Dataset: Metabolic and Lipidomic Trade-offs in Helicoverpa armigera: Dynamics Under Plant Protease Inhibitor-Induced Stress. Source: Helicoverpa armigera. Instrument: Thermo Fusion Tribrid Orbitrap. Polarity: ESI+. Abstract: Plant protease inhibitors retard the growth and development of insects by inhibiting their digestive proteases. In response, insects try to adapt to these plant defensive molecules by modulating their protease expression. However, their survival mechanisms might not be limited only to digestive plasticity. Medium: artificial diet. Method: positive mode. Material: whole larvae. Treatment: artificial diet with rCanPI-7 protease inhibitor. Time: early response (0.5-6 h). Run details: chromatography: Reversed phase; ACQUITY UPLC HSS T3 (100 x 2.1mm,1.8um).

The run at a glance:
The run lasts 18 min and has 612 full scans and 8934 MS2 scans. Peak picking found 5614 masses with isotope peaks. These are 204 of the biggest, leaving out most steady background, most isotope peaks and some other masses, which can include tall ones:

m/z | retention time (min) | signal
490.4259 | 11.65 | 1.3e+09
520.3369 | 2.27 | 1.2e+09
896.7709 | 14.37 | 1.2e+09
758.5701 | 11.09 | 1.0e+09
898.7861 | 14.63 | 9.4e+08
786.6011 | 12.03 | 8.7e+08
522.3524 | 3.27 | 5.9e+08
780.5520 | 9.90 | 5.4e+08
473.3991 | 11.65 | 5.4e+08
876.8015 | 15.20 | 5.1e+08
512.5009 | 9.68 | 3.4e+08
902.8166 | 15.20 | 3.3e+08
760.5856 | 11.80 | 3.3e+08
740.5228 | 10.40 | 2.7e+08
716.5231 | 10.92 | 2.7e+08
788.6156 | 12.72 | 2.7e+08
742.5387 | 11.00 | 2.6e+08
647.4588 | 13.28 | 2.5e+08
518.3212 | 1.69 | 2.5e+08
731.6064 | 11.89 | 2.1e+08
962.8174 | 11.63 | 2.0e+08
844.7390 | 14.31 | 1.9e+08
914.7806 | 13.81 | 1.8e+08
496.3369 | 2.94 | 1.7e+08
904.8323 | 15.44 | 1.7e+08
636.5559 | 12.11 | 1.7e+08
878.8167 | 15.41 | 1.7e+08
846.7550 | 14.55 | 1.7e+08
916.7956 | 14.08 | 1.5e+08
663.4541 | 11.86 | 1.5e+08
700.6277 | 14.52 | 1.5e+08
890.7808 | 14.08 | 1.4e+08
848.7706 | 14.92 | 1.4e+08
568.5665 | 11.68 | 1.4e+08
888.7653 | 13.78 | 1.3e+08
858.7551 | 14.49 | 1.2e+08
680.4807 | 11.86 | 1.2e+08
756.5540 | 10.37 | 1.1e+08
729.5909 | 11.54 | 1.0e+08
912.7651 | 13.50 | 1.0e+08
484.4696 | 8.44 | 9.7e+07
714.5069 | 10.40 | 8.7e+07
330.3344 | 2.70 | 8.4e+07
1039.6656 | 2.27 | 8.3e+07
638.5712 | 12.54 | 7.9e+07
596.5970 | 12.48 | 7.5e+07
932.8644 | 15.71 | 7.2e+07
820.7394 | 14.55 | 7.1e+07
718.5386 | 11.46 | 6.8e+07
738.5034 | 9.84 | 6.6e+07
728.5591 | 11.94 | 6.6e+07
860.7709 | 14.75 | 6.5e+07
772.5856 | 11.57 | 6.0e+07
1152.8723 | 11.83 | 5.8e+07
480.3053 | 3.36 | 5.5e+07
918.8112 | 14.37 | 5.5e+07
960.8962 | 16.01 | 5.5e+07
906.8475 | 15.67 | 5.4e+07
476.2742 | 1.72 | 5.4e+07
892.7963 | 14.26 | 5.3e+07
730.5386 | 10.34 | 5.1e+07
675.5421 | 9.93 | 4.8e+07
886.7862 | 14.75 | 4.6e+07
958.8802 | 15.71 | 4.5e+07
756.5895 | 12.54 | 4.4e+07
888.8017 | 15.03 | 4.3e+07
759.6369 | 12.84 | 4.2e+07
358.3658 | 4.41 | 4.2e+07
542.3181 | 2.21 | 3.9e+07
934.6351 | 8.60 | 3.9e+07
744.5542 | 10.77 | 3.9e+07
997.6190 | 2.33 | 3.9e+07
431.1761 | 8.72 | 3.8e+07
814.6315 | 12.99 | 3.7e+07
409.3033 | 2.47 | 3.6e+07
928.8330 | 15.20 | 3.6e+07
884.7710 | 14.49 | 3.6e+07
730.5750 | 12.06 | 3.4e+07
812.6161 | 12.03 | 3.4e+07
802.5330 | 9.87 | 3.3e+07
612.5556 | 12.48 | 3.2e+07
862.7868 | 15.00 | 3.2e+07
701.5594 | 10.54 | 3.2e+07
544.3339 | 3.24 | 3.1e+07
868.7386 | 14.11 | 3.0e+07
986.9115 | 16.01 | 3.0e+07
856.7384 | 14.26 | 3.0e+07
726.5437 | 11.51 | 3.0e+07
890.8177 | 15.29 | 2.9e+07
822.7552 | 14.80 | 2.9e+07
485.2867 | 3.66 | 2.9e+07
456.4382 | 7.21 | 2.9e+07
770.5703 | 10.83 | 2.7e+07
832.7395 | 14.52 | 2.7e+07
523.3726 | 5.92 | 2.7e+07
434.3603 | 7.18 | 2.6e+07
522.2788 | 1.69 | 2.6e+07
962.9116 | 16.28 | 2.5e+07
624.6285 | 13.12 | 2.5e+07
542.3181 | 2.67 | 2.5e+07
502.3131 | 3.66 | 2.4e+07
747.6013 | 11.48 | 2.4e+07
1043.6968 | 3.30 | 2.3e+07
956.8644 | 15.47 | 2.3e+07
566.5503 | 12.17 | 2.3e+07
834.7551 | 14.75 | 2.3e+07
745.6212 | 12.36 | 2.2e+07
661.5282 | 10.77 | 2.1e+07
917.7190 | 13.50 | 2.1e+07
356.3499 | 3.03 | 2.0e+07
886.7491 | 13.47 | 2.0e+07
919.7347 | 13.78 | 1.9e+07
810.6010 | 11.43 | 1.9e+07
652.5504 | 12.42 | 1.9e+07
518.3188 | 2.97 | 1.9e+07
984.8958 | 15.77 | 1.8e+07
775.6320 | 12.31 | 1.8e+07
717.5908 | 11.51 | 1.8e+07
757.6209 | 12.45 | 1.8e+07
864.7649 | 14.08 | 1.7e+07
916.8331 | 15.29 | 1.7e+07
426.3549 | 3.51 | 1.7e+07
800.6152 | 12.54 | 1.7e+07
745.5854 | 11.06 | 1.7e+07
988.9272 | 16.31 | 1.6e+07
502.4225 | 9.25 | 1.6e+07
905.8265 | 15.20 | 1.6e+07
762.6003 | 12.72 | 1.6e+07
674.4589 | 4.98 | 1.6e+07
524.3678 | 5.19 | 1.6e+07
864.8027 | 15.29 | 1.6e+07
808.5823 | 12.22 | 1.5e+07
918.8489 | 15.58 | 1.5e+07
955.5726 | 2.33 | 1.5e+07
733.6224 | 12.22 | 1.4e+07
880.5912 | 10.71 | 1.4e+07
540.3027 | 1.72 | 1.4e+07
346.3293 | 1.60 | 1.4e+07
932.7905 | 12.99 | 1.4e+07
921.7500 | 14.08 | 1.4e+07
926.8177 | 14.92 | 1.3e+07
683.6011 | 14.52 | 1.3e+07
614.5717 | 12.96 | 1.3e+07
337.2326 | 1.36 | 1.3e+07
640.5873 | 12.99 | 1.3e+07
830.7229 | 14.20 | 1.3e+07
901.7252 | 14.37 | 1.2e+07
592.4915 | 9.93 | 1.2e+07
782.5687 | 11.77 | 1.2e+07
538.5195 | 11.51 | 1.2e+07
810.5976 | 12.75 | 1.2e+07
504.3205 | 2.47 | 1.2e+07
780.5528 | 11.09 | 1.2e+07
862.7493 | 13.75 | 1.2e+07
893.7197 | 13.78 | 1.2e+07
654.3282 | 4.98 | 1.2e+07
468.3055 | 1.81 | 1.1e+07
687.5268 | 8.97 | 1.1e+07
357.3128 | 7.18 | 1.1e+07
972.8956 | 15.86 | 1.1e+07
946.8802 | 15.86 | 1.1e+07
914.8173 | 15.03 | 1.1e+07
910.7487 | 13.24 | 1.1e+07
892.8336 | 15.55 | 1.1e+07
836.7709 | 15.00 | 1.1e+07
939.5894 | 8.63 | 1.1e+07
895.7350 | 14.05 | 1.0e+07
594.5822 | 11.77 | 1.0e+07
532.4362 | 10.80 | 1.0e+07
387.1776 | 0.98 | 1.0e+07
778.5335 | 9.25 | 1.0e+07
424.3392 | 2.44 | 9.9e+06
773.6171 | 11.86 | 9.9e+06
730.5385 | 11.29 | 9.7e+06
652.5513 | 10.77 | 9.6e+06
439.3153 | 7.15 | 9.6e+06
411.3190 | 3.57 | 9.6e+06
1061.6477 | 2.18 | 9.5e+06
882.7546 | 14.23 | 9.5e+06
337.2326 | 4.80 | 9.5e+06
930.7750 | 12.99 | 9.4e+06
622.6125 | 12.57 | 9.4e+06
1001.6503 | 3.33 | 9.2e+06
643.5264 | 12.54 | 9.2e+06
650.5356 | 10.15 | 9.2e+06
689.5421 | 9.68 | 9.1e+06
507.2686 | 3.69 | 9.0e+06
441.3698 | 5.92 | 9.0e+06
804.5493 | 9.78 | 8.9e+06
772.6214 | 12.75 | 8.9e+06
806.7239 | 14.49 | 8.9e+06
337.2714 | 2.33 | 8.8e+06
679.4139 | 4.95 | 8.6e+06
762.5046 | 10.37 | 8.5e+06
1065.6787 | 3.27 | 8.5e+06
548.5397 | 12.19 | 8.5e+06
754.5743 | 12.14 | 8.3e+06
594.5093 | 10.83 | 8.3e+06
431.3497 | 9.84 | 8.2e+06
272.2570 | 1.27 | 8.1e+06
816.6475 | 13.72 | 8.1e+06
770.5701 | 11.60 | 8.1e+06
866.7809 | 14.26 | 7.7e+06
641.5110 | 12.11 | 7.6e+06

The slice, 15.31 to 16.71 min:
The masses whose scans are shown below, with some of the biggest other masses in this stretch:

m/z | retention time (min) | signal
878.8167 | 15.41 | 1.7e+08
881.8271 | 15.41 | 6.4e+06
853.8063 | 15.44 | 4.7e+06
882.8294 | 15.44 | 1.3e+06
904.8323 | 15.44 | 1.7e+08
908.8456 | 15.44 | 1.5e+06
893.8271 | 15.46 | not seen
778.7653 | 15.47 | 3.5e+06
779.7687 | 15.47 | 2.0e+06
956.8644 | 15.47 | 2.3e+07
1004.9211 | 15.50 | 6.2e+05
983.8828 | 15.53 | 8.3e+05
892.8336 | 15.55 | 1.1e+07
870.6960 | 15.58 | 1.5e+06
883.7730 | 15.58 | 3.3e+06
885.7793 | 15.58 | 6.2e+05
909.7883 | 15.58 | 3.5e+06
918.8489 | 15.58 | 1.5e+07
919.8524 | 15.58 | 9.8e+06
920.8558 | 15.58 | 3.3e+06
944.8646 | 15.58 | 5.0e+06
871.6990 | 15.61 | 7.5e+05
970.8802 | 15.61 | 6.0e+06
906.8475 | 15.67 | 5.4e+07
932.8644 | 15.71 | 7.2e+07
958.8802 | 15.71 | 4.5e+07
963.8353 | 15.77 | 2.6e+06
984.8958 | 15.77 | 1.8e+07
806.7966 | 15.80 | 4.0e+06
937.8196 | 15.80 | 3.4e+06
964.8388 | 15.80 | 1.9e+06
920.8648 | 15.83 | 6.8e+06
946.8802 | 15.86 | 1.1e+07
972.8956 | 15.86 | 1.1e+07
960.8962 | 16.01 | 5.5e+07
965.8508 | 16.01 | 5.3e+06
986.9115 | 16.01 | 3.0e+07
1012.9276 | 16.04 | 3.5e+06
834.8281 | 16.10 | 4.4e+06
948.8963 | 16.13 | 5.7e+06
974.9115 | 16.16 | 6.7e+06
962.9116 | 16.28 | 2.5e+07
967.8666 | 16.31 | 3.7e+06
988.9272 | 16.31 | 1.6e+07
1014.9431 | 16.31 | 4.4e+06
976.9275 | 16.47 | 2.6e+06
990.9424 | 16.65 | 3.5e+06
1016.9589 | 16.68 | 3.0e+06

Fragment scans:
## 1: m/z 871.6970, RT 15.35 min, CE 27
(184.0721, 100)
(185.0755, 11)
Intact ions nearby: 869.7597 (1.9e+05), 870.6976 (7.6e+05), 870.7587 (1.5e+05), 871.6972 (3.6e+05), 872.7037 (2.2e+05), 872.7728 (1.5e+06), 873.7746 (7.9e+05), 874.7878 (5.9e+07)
[M+H]+ of PC 42:2, C50H96NO8P. What was isolated is the M+1 isotope of that ion. Estimated probability 0.92.

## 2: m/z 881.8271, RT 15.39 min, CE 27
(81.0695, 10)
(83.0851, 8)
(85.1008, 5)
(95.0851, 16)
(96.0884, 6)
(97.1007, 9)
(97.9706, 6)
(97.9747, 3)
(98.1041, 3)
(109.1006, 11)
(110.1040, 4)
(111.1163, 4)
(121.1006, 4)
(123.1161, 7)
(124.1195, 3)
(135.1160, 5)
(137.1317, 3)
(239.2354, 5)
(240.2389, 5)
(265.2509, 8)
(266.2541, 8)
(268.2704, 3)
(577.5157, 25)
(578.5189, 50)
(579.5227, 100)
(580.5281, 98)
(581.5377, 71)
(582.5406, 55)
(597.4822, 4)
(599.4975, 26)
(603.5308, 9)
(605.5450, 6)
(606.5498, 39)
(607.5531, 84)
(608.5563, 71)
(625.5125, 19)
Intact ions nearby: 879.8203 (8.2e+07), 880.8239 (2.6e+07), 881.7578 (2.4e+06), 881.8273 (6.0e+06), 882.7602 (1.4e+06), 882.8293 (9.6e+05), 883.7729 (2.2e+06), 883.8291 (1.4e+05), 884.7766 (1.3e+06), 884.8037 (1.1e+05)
By mass alone: 123.1161 C9H15+, 109.1006 C8H13+, 97.1007 C7H13+, 95.0851 C7H11+, 83.0851 C6H11+, 81.0695 C6H9+.

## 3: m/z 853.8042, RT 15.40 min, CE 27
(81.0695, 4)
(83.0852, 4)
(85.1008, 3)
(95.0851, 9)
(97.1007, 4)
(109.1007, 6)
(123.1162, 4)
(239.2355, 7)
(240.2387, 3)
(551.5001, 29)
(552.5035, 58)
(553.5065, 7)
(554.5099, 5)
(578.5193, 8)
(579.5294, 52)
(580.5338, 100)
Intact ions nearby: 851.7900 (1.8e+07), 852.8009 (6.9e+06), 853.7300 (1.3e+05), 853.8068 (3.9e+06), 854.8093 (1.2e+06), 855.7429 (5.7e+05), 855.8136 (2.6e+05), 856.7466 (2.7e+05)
Ion formula probably C52H105N2O6+. This ion alone may not settle the call.

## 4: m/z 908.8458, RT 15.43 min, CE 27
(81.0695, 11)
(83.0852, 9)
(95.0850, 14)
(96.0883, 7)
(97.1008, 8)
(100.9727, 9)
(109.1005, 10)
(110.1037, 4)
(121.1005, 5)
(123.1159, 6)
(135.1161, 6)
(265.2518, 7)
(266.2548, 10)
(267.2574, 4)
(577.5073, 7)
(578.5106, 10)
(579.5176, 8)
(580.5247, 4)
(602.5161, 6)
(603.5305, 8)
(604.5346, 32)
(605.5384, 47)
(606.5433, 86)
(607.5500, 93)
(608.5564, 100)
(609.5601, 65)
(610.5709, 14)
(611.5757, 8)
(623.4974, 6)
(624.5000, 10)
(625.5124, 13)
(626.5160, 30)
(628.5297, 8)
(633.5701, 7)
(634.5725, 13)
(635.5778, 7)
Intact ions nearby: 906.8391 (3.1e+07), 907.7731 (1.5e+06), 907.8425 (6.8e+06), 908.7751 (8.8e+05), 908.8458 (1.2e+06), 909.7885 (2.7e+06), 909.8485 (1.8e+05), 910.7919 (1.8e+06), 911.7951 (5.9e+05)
By mass alone: 135.1161 C10H15+, 123.1159 C9H15+, 121.1005 C9H13+, 109.1005 C8H13+, 97.1008 C7H13+, 95.0850 C7H11+, 83.0852 C6H11+, 81.0695 C6H9+.

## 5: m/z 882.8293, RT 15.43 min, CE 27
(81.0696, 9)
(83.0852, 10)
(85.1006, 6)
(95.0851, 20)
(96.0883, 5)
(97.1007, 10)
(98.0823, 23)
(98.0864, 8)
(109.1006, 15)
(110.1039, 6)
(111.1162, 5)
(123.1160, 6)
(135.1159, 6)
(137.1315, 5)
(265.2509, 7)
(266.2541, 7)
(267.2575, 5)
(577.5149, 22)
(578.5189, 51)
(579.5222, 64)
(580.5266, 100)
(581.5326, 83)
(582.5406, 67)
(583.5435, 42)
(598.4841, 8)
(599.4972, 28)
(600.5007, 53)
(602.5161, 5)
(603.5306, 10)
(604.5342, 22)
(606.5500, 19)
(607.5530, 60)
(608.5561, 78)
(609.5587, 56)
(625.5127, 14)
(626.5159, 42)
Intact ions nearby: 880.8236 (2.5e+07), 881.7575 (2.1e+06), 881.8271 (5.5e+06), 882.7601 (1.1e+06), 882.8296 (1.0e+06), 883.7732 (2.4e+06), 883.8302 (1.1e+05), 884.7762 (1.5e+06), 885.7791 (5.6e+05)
By mass alone: 137.1315 C10H17+, 135.1159 C10H15+, 123.1160 C9H15+, 109.1006 C8H13+, 97.1007 C7H13+, 95.0851 C7H11+, 85.1006 C6H13+, 83.0852 C6H11+, 81.0696 C6H9+. The spectrum may be mixed.

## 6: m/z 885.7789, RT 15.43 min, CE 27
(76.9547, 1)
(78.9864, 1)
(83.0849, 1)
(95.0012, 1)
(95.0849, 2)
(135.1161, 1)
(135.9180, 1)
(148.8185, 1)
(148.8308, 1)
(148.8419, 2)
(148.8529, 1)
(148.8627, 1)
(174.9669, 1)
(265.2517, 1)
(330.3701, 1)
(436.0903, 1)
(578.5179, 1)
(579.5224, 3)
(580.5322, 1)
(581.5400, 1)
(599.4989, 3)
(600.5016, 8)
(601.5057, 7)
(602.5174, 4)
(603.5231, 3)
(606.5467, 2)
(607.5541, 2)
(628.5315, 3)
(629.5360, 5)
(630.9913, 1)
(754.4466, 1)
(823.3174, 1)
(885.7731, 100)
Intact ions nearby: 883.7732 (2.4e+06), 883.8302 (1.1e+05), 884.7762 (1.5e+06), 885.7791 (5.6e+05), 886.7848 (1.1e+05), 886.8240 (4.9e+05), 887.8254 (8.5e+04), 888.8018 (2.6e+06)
Ion formula probably C56H102NO6+. What was isolated is the M+1 isotope of that ion. Estimated probability 0.73.

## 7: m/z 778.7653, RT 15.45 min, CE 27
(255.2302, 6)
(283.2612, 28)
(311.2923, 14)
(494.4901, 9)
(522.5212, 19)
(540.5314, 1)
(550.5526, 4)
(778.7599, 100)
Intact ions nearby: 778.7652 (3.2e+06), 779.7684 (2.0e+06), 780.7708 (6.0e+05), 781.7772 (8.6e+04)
Ion formula probably C50H100NO4+. Estimated probability 0.53.
Annotated peaks:
255.2302 = C16H31O2+
283.2612 = C18H35O2+
311.2923 = C20H39O2+
494.4901 = C32H64NO2+
522.5212 = C34H68NO2+
550.5526 = C36H72NO2+
778.7599 = C50H100NO4+ precursor

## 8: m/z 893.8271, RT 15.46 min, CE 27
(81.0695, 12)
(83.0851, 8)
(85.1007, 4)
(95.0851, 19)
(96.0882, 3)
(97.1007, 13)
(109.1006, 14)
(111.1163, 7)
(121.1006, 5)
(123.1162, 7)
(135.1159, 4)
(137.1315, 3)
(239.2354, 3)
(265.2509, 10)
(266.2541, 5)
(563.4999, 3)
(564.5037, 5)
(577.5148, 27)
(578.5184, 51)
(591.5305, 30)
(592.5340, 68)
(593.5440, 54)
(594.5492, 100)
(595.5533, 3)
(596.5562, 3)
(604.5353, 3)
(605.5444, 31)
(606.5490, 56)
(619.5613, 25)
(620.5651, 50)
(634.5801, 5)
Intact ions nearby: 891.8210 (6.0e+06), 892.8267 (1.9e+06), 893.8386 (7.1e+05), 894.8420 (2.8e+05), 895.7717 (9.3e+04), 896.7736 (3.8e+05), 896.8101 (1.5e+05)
By mass alone: 123.1162 C9H15+, 121.1006 C9H13+, 111.1163 C8H15+, 109.1006 C8H13+, 97.1007 C7H13+, 95.0851 C7H11+, 83.0851 C6H11+, 81.0695 C6H9+.

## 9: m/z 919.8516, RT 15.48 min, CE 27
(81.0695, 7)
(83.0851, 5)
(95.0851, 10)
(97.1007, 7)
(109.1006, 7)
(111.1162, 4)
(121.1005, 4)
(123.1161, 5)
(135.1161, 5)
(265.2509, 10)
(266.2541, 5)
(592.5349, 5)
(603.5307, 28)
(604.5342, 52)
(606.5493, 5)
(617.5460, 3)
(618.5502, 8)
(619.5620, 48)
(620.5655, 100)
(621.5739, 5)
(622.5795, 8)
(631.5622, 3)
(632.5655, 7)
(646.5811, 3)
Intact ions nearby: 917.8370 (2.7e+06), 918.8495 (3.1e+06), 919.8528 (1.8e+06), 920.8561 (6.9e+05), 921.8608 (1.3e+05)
Ion formula probably C58H112NO6+.

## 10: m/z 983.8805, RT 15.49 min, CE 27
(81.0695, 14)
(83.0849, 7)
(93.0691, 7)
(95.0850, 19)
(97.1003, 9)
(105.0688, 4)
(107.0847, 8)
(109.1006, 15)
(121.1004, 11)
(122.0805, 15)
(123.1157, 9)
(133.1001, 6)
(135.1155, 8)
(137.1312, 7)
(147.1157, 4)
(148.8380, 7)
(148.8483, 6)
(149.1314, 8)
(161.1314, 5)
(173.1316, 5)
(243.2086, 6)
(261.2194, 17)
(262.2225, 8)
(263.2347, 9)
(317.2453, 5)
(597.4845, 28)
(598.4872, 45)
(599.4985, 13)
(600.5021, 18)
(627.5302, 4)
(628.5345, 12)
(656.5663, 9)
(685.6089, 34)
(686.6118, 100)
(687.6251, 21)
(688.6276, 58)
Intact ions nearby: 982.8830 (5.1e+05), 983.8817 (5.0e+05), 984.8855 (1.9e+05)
Ion formula probably C63H116NO6+.

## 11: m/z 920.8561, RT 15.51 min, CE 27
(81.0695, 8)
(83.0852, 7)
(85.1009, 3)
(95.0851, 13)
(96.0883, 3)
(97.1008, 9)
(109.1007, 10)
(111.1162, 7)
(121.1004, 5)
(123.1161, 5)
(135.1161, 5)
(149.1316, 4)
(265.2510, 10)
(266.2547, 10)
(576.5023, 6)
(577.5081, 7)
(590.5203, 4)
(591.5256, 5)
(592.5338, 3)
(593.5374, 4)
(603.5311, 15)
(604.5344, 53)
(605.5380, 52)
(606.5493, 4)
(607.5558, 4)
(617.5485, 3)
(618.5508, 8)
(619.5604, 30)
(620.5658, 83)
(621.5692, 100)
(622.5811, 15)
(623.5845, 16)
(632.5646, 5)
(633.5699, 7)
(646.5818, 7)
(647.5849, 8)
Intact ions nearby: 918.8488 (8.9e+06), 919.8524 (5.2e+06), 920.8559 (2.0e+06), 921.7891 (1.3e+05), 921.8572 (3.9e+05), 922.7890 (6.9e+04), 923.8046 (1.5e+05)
The ion is C58H112NO6+. Estimated probability 0.95. Likely class: Glycerolipids. What was isolated is the M+2 isotope of that ion.

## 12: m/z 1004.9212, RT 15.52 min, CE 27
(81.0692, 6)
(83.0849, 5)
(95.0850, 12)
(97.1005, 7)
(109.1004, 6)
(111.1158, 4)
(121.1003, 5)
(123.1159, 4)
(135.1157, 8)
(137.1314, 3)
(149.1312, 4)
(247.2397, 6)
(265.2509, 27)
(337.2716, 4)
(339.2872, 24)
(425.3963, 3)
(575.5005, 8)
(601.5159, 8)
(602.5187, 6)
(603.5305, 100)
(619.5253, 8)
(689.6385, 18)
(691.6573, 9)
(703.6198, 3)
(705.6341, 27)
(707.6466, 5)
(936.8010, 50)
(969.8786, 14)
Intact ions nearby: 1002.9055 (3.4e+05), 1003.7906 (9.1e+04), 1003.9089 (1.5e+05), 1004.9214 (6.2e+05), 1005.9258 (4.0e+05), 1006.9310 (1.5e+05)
Ion formula probably C63H122NO7+.
Annotated peaks:
81.0692 = C6H9+
83.0849 = C6H11+
95.0850 = C7H11+
97.1005 = C7H13+
109.1004 = C8H13+
111.1158 = C8H15+
121.1003 = C9H13+
123.1159 = C9H15+
135.1157 = C10H15+
247.2397 = C18H31+
265.2509 = C18H33O+
339.2872 = C21H39O3+
575.5005 = C37H67O4+
603.5305 = C39H71O4+
619.5253 = C39H71O5+
689.6385 = C45H85O4+
691.6573 = C45H87O4+
705.6341 = C45H85O5+
707.6466 = C45H87O5+
969.8786 = C63H117O6+ (loss of H2O + NH3)

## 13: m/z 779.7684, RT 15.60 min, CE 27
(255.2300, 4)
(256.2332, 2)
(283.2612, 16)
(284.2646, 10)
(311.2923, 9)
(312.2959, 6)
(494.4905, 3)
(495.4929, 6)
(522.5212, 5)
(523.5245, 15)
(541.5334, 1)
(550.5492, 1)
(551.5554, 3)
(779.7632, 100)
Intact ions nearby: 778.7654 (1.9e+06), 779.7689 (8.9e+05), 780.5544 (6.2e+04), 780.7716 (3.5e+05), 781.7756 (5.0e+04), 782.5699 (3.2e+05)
Ion formula probably C50H100NO4+. What was isolated is the M+1 isotope of that ion.

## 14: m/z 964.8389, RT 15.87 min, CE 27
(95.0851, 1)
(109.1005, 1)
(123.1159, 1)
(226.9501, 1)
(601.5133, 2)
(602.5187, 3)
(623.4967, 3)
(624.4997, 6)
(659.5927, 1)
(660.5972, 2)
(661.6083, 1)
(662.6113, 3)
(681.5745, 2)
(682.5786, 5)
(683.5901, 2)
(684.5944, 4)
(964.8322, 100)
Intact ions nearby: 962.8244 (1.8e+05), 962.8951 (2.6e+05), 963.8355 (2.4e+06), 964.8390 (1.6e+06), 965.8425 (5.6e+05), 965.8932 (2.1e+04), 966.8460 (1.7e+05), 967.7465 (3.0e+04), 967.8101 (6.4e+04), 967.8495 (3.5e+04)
Ion formula probably C61H112NaO6+. What was isolated is the M+1 isotope of that ion. Estimated probability 0.84.

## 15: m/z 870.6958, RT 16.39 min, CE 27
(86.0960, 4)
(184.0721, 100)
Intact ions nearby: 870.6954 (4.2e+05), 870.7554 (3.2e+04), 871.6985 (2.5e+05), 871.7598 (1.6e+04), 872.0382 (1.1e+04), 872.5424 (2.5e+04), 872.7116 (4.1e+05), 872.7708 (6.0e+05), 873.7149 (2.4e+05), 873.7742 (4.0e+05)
C50H97NO8P+; most likely C50H96NO8P as [M+H]+. No structure assigned. Estimated probability 0.97. Likely class: Glycerophospholipids.
Annotated peaks:
184.0721 = C5H15NO4P+

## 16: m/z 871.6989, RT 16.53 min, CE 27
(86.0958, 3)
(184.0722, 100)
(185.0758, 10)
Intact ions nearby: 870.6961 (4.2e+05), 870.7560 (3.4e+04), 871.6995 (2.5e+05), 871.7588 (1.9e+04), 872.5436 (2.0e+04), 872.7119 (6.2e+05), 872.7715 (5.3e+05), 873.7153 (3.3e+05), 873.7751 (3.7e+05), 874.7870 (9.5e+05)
[M+H]+ of PC 42:2, C50H96NO8P. What was isolated is the M+1 isotope of that ion. Estimated probability 0.91.

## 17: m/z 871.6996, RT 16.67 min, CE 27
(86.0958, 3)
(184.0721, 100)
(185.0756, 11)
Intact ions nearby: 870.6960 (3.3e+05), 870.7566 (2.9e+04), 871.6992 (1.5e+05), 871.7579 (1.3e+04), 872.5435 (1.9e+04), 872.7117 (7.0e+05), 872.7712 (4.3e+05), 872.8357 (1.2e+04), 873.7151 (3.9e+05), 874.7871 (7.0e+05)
[M+H]+ of PC 42:2, C50H96NO8P. What was isolated is the M+1 isotope of that ion. Estimated probability 0.90.

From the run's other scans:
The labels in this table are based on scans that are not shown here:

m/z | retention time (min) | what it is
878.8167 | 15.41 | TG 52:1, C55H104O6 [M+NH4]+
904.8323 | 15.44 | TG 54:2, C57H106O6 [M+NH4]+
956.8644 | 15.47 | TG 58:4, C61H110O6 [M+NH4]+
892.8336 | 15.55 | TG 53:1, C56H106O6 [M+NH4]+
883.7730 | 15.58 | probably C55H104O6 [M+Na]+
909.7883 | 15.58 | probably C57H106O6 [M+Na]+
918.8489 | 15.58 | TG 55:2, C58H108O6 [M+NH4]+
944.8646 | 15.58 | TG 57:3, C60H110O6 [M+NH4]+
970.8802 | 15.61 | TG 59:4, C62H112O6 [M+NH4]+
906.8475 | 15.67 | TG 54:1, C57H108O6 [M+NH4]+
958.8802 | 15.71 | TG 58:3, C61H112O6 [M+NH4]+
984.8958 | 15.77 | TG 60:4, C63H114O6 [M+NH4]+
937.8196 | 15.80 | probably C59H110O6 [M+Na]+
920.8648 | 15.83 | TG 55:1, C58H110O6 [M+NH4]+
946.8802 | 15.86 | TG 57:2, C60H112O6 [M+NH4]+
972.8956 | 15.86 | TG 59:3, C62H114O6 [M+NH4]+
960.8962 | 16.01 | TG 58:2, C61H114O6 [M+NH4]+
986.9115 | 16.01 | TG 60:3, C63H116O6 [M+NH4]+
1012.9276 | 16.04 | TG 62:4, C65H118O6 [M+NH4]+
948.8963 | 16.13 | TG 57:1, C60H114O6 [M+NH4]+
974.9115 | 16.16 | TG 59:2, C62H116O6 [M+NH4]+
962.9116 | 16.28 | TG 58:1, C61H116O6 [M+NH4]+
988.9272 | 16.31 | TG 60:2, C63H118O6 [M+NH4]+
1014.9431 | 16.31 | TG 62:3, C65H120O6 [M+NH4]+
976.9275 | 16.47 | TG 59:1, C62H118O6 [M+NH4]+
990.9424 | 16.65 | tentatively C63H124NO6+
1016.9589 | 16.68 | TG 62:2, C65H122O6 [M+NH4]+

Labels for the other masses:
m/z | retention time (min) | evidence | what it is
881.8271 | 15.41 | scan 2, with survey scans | probably an isotope peak of 878.8167
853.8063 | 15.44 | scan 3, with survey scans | probably an isotope peak of 852.8021, and not the ion that its scan alone suggests
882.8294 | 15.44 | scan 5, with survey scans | probably an isotope peak of 878.8167
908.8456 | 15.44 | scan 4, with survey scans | probably an isotope peak of 907.8426
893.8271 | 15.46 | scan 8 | unknown
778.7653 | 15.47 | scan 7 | tentatively C50H100NO4+
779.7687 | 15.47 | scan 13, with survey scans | probably an isotope peak of 778.7653
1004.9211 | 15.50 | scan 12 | tentatively C63H122NO7+
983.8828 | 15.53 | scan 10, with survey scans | probably an isotope peak of 982.8813
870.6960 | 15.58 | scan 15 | probably C50H96NO8P [M+H]+
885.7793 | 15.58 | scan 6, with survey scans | probably an isotope peak of 883.7730
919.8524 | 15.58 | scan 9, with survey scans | probably an isotope peak of 918.8489
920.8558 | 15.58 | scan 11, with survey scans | probably an isotope peak of 918.8489
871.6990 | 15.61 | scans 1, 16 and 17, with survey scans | probably an isotope peak of 870.6960
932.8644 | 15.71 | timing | probably [M+NH4]+ of the molecule that gives 937.8196 (C59H110O6)
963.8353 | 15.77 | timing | probably [M+Na]+ of the molecule that gives 958.8802 (TG 58:3)
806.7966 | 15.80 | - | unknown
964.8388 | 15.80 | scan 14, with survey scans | probably an isotope peak of 963.8353
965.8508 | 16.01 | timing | probably [M+Na]+ of the molecule that gives 960.8962 (TG 58:2)
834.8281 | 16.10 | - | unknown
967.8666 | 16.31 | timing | probably [M+Na]+ of the molecule that gives 962.9116 (TG 58:1)

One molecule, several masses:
- At 15.71 min, 2 masses probably come from one molecule, TG 58:3 (C61H112O6): 958.8802 [M+NH4]+ and 963.8353 [M+Na]+.
- At 15.80 min, 2 masses probably come from one molecule, C59H110O6: 937.8196 [M+Na]+ and 932.8644 [M+NH4]+.
- At 16.01 min, 2 masses probably come from one molecule, TG 58:2 (C61H114O6): 960.8962 [M+NH4]+ and 965.8508 [M+Na]+.
- At 16.28 min, 2 masses probably come from one molecule, TG 58:1 (C61H116O6): 962.9116 [M+NH4]+ and 967.8666 [M+Na]+.